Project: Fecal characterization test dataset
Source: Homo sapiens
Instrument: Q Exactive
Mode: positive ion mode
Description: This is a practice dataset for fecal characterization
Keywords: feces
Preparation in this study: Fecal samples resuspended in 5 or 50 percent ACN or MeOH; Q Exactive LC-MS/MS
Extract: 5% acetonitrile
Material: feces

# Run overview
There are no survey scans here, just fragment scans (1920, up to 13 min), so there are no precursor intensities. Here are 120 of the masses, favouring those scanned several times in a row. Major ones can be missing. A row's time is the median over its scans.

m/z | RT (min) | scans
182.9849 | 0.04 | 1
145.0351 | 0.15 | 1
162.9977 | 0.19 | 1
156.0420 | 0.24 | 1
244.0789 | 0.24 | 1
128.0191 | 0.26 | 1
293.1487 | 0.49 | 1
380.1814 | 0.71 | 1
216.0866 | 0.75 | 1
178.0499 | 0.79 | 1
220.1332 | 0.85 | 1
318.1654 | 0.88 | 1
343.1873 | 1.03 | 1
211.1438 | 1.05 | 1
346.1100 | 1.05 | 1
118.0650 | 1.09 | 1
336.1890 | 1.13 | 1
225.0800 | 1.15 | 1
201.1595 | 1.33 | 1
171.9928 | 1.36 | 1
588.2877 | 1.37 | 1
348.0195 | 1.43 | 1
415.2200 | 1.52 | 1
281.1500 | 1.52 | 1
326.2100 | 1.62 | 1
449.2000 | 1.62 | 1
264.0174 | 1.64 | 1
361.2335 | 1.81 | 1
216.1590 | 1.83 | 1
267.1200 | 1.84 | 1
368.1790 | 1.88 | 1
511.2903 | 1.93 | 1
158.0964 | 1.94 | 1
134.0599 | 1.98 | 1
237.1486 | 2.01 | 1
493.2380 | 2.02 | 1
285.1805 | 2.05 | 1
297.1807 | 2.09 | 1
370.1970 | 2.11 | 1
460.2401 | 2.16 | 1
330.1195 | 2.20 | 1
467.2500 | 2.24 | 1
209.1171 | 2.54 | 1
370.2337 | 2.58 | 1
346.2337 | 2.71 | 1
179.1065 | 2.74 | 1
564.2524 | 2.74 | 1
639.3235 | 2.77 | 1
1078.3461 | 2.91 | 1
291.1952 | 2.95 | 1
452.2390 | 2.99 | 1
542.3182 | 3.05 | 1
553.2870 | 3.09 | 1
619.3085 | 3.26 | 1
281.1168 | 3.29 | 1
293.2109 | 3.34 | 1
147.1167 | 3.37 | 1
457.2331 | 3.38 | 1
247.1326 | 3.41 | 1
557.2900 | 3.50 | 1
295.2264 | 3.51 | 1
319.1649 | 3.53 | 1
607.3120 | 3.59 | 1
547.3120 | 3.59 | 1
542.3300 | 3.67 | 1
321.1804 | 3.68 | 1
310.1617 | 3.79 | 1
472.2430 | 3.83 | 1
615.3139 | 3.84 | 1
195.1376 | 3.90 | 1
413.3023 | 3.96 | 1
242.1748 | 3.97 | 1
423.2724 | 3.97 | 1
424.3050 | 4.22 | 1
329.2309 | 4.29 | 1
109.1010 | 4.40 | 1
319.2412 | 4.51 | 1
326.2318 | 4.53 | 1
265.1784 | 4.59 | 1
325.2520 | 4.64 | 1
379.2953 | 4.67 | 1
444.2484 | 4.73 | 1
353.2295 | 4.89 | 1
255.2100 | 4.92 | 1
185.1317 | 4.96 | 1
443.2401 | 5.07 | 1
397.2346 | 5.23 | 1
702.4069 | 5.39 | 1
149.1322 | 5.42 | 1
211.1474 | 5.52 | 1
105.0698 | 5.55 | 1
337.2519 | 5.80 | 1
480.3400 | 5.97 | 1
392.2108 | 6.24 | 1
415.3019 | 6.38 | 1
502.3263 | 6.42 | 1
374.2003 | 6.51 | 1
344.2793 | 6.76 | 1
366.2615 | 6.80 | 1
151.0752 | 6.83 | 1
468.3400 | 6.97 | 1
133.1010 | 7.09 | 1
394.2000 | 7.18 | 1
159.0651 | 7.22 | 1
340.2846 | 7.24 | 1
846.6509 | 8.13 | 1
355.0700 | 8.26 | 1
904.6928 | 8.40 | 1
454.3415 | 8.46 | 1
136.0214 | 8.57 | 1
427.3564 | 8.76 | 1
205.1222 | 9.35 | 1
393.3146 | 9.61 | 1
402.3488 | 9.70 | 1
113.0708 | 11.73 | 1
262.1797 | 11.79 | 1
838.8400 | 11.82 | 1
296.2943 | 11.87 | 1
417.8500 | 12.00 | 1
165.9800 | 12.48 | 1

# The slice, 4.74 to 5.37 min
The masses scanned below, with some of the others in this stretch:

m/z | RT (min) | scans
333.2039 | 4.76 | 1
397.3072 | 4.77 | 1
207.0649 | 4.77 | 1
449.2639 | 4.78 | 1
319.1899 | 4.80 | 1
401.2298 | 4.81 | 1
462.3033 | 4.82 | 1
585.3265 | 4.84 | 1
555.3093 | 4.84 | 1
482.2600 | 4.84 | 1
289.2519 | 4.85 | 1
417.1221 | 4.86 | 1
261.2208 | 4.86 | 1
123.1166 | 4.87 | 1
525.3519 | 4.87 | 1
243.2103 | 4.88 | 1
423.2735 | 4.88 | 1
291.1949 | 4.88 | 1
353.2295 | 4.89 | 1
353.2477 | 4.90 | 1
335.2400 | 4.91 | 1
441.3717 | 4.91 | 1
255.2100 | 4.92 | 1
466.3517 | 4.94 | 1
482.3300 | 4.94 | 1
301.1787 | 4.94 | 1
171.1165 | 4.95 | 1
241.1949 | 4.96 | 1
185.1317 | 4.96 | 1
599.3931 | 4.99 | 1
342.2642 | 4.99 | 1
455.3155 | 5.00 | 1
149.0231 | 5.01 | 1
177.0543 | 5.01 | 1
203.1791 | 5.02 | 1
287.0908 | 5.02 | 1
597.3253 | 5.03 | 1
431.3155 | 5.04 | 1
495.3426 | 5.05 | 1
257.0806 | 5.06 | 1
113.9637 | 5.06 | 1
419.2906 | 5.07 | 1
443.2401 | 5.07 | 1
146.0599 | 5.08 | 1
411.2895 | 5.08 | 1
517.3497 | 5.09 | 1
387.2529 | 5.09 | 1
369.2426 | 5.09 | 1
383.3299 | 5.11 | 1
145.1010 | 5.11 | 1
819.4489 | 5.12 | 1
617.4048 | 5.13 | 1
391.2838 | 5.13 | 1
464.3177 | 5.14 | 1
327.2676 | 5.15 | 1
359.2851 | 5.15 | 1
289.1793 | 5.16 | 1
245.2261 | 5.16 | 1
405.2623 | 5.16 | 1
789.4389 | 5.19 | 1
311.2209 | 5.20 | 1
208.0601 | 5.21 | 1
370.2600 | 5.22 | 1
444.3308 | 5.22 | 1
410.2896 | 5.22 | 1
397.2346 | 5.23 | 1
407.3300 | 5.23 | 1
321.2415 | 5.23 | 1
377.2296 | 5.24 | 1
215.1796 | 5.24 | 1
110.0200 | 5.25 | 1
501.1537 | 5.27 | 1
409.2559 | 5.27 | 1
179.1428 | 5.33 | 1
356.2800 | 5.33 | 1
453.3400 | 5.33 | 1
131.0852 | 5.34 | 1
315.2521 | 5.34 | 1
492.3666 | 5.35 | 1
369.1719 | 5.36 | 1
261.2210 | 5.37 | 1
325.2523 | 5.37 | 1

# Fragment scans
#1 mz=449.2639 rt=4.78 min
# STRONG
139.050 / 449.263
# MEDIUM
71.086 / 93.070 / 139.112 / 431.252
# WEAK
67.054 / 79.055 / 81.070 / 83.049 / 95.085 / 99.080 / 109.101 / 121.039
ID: Best formula C24H36N2O6 as [M+H]+; not identified further.

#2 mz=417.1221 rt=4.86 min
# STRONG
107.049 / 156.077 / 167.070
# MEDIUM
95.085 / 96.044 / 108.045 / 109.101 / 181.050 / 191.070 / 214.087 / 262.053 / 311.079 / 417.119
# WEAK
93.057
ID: Tentatively COc1cc(NS(=O)(=O)c2ccc(NCc3ccccc3O)cc2)nc(OC)n1 (C19H20N4O5S, [M+H]+).
Ranked candidates for C19H20N4O5S [M+H]+: COc1cc(NS(=O)(=O)c2ccc(NCc3ccccc3O)cc2)nc(OC)n1 0.55; something else 0.45

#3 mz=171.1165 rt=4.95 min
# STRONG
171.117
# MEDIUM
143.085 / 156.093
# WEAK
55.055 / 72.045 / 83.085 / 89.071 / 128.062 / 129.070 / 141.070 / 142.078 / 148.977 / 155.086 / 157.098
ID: Fragments: 143.085 C11H11+, 129.070 C10H9+. Composition C13H15+; not identified further. May be an in-source fragment.

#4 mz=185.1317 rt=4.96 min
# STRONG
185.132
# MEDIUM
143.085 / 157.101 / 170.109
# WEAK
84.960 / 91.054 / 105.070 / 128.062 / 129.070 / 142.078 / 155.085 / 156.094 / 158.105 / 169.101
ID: Composition C14H17+; not identified further.

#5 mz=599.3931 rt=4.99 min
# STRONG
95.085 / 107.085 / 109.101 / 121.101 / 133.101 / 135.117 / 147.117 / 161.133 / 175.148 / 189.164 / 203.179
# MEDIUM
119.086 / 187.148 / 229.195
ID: Fragments: 109.101 C8H13+, 95.085 C7H11+. [M+H-2H2O]+ of C36H58O9; a weak lead is soyasapogenol B 3-O-beta-glucuronide, CC1(C)CC(O)C2(C)CCC3(C)C(=CCC4C5(C)CCC(OC6OC(C(=O)O)C(O)C(O)C6O)C(C)(CO)C5CCC43C)C2C1 or something close to it.
Ranked candidates for C36H58O9 [M+H-2H2O]+: soyasapogenol B 3-O-beta-glucuronide, CC1(C)CC(O)C2(C)CCC3(C)C(=CCC4C5(C)CCC(OC6OC(C(=O)O)C(O)C(O)C6O)C(C)(CO)C5CCC43C)C2C1 0.24; something else 0.76

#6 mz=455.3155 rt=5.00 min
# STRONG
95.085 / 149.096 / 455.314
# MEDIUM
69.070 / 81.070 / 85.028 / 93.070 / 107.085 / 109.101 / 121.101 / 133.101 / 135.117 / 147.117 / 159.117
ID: Composition C29H43O4+; not identified further. This ion alone may not settle the call.

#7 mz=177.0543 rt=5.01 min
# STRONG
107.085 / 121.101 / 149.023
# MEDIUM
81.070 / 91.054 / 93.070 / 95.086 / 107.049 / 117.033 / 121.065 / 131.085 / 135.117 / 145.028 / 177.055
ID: Composition C10H9O3+; not identified further.
Ranked candidates for C10H10O4 [M+H-H2O]+: Monoethyl phthalate, CCOC(=O)c1ccccc1C(=O)O 0.18; something else 0.82

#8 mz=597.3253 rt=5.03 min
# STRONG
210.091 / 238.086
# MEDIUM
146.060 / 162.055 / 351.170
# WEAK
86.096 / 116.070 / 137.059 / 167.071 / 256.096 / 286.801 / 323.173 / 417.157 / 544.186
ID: Ion formula probably C32H45N4O7+. This ion alone may not settle the call.

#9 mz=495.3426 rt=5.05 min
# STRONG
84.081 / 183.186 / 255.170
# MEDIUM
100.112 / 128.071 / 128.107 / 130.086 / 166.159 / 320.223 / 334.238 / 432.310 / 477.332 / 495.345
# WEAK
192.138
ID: Composition C27H47N2O6+; not identified further. Class: Carboxylic acids and derivatives.

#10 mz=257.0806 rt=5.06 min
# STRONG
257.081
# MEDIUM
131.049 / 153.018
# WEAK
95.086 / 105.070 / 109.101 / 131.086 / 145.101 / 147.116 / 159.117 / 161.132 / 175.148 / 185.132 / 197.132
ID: Tentatively Pinocembrin, O=C1CC(c2ccccc2)Oc2cc(O)cc(O)c21 (C15H12O4, [M+H]+).
Ranked candidates for C15H12O4 [M+H]+: Pinocembrin, O=C1CC(c2ccccc2)Oc2cc(O)cc(O)c21 0.54; Pinocembrin chalcone, O=C(C=Cc1ccccc1)c1c(O)cc(O)cc1O 0.14; something else 0.32

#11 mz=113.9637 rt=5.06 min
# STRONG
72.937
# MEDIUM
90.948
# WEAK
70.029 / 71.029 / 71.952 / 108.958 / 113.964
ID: Probably not a sample metabolite as such: iron adduct ion, FeC2H4NO+.

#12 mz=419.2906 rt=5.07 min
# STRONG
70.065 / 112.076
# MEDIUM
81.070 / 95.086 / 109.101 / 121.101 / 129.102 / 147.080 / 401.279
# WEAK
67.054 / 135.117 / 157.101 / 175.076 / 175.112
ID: Fragment formulas: 112.076 C6H10NO+, 70.065 C4H8N+. The ion is best explained as C24H39N2O4+.

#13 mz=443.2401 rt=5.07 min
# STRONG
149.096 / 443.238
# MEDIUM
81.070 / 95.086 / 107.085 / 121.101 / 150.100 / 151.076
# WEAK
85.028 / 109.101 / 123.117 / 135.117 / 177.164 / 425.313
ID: Low-mass fragments fit 149.096 C10H13O+, 121.101 C9H13+, 107.085 C8H11+, 95.086 C7H11+, 81.070 C6H9+. No formula scored well. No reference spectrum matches.

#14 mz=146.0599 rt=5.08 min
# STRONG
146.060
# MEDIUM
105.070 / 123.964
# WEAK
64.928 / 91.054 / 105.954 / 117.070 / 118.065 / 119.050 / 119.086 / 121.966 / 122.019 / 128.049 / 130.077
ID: Neutral losses: H2O to 128.049, CO to 118.065. Assigned ions: 128.049 C9H6N+, 119.050 C8H7O+, 118.065 C8H8N+, 91.054 C7H7+. Composition C9H8NO+; not identified further.

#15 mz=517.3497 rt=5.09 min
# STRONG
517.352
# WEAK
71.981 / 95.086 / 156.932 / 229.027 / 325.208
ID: Ion formula probably C31H49O6+. A better scan would help confirm this.

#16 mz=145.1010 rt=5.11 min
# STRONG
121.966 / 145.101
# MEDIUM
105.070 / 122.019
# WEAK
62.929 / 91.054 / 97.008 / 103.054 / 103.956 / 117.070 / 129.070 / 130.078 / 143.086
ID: Neutral losses: C2H4 to 117.070. Composition C11H13+; not identified further. A better scan would help confirm this.

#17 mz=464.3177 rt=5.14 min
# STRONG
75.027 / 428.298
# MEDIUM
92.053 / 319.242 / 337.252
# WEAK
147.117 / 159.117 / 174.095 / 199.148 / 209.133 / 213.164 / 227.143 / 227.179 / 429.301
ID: Neutral losses: 2 H2O to 428.298. Assigned product ions: 428.298 C27H42NOS+, 75.027 C3H7S+. Tentatively CSCCNC(=O)CCC(C)C1CCC2C3C(O)CC4CC(O)CCC4(C)C3CC(O)C12C (C27H47NO4S, [M+H-H2O]+).
Ranked candidates for C27H47NO4S [M+H-H2O]+: CSCCNC(=O)CCC(C)C1CCC2C3C(O)CC4CC(O)CCC4(C)C3CC(O)C12C 0.58; CSCCNC(=O)CCC(C)C1CCC2C3C(O)C(O)C4CC(O)CCC4(C)C3CCC12C 0.09; something else 0.33

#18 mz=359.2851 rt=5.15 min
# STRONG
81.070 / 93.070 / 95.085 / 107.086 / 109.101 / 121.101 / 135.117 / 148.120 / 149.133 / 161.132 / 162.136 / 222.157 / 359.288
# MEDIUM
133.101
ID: Low-mass fragments fit 135.117 C10H15+, 121.101 C9H13+, 107.086 C8H11+, 95.085 C7H11+, 81.070 C6H9+. No formula scored well. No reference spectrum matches.

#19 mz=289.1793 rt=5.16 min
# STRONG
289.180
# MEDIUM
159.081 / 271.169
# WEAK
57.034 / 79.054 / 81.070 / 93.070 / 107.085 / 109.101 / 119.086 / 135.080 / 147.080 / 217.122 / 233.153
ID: Fragments: 271.169 C18H23O2+, 159.081 C11H11O+, 57.034 C3H5O+. Composition C18H25O3+; not identified further.

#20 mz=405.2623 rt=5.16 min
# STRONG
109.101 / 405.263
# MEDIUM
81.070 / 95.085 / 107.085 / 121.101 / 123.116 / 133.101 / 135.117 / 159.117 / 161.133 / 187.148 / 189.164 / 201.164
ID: Composition C24H37O5+; not identified further. A better scan would help confirm this.

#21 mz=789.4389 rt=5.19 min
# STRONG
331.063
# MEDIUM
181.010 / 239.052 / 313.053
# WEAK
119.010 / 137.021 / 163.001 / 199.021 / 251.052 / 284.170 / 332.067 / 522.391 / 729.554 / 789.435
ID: Ion C41H66NaO13+, likely [M+Na]+ of C41H66O13; structure open.

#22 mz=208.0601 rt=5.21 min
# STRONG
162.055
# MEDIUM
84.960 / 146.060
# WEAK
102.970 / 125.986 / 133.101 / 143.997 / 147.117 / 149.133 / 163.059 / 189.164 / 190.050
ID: Neutral losses: CH2O2 to 162.055. Ion C10H10NO4+, likely [M+H]+ of C10H9NO4; structure open.

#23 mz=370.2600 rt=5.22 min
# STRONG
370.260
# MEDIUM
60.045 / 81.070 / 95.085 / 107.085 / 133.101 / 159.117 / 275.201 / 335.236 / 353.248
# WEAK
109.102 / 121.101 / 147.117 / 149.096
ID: Ion formula probably C20H36NO5+.

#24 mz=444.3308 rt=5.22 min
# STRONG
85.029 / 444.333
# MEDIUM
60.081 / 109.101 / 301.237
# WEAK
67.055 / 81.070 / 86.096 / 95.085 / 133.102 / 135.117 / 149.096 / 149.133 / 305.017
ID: Assigned product ions: 301.237 C17H33O4+, 109.101 C8H13+, 85.029 C4H5O2+. [M+H]+ of CAR 17:1;O2, C24H45NO6 (rule-based lipid annotation).

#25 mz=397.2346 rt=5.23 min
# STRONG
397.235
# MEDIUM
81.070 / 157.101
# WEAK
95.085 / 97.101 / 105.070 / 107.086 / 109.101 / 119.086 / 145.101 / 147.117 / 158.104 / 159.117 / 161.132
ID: Fragment formulas: 157.101 C12H13+, 145.101 C11H13+, 109.101 C8H13+, 107.086 C8H11+, 95.085 C7H11+, 81.070 C6H9+. Ion C23H34NaO4+, likely [M+Na]+ of C23H34O4; structure open. Class: Steroids and steroid derivatives.
Ranked candidates for C23H34O4 [M+Na]+: Androstenediol diacetate, CC(=O)OC1CCC2(C)C(=CCC3C2CCC2(C)C(OC(C)=O)CCC32)C1 0.22; CC(=O)OC1CCC2C3CC(OC(C)=O)C45CC4CCC5(C)C3CCC12C 0.04; 21-acetoxypregnenolone, CC(=O)OCC(=O)C1CCC2C3CC=C4CC(O)CCC4(C)C3CCC12C 0.03; something else 0.71

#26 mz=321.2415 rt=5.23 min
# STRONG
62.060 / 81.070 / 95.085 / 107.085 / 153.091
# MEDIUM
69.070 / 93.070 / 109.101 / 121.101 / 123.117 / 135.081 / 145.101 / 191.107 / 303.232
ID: Neutral losses: H2O to 303.232. Composition C20H33O3+; not identified further.

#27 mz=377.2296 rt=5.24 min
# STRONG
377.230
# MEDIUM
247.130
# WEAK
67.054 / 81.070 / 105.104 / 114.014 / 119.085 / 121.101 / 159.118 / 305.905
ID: Ion C20H34NaO5+, likely [M+Na]+ of C20H34O5; structure open.

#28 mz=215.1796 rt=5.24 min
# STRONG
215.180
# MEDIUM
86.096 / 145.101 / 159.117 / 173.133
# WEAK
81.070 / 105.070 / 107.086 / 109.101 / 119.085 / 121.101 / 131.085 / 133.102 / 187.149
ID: Neutral losses: C2H4 to 187.149, C3H6 to 173.133, C4H8 to 159.117. Low-mass fragments fit 173.133 C13H17+, 159.117 C12H15+, 145.101 C11H13+, 133.102 C10H13+, 119.085 C9H11+. No formula scored well. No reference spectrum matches.

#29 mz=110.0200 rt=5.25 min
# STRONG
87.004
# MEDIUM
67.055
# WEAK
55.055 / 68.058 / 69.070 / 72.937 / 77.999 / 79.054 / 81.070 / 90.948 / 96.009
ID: No formula scored well. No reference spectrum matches.

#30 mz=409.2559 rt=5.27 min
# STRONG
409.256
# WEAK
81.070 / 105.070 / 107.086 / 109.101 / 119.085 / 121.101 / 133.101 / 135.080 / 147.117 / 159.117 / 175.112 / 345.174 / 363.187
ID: Ion formula probably C21H38NaO6+. A better scan would help confirm this.

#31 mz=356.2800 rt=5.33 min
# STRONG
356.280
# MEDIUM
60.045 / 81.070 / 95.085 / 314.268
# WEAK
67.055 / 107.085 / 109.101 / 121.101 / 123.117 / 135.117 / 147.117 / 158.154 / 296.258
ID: Composition C20H38NO4+; not identified further.

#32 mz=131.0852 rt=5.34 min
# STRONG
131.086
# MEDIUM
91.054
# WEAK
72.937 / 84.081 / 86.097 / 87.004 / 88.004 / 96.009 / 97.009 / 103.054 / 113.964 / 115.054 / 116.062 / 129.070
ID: Assigned product ions: 115.054 C9H7+, 103.054 C8H7+, 91.054 C7H7+. Composition C10H11+; not identified further.

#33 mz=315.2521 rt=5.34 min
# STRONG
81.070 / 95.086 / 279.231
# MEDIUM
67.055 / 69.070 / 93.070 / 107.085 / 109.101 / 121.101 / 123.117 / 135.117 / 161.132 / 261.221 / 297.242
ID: Fragments: 279.231 C18H31O2+, 121.101 C9H13+, 109.101 C8H13+, 95.086 C7H11+, 81.070 C6H9+, 67.055 C5H7+. Ion C18H35O4+, likely [M+H]+ of C18H34O4; structure open.
Ranked candidates for C18H34O4 [M+H]+: 18-hydroxy-(9,10)-epoxy-octadecanoate, O=C(O)CCCCCCCC1OC1CCCCCCCCO 0.10; something else 0.90

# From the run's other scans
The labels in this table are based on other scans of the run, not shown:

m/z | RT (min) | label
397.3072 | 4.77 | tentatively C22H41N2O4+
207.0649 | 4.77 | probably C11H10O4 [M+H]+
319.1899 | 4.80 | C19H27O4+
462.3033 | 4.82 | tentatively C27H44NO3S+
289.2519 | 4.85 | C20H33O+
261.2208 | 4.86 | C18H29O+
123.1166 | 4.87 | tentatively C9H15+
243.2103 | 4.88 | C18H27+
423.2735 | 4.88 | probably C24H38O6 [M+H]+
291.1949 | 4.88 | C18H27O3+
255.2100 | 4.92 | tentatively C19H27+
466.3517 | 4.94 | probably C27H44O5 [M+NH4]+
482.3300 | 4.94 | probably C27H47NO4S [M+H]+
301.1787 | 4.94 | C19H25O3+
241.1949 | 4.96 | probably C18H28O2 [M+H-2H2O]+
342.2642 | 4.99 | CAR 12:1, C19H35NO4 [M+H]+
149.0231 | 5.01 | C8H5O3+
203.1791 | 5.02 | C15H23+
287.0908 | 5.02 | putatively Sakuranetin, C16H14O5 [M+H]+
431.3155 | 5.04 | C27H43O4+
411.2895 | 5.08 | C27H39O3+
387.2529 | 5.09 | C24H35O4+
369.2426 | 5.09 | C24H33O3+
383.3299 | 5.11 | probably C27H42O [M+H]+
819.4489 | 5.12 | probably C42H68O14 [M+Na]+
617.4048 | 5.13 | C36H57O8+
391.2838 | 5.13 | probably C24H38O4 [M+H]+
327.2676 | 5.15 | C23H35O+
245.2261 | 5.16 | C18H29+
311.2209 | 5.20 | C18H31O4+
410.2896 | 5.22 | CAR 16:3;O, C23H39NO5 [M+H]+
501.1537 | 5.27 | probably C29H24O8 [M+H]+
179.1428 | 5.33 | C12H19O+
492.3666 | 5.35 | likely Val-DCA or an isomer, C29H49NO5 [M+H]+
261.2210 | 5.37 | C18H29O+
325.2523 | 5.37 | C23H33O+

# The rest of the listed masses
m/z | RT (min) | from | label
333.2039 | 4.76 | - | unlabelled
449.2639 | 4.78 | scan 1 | probably C24H36N2O6 [M+H]+
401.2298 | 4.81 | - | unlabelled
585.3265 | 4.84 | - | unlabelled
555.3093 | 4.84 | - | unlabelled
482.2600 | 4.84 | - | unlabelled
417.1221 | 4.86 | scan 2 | tentatively COc1cc(NS(=O)(=O)c2ccc(NCc3ccccc3O)cc2)nc(OC)n1, C19H20N4O5S [M+H]+
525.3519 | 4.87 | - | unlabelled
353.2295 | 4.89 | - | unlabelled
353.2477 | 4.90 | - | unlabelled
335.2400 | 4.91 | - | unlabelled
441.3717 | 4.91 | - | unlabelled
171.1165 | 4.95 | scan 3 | C13H15+
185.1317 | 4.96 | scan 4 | C14H17+
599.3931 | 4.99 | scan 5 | tentatively soyasapogenol B 3-O-beta-glucuronide or an isomer, C36H58O9 [M+H-2H2O]+
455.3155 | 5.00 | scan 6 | probably C29H43O4+
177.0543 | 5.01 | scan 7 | C10H9O3+
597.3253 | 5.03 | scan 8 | tentatively C32H45N4O7+
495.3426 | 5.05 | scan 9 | C27H47N2O6+
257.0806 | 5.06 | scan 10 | tentatively Pinocembrin, C15H12O4 [M+H]+
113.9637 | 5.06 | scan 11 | probably an iron adduct ion
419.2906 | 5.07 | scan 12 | C24H39N2O4+
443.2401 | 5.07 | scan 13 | unlabelled
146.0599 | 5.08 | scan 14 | probably C9H8NO+
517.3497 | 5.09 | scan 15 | tentatively C31H49O6+
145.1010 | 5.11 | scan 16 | probably C11H13+
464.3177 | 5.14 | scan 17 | tentatively CSCCNC(=O)CCC(C)C1CCC2C3C(O)CC4CC(O)CCC4(C)C3CC(O)C12C, C27H47NO4S [M+H-H2O]+
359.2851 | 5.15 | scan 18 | unlabelled
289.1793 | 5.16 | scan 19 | C18H25O3+
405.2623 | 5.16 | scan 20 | probably C24H37O5+
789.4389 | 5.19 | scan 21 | probably C41H66O13 [M+Na]+
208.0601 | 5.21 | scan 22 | probably C10H9NO4 [M+H]+
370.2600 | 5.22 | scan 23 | tentatively C20H36NO5+
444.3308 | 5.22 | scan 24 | CAR 17:1;O2, C24H45NO6 [M+H]+
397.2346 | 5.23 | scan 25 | probably C23H34O4 [M+Na]+
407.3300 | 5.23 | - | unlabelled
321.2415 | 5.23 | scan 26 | C20H33O3+
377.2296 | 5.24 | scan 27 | probably C20H34O5 [M+Na]+
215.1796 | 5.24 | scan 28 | unlabelled
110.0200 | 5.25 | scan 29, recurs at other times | unlabelled (perhaps background, or a peak's tail)
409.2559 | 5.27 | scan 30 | tentatively C21H38NaO6+
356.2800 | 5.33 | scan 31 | C20H38NO4+
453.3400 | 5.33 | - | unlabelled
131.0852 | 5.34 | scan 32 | C10H11+
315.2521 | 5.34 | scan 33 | probably C18H34O4 [M+H]+
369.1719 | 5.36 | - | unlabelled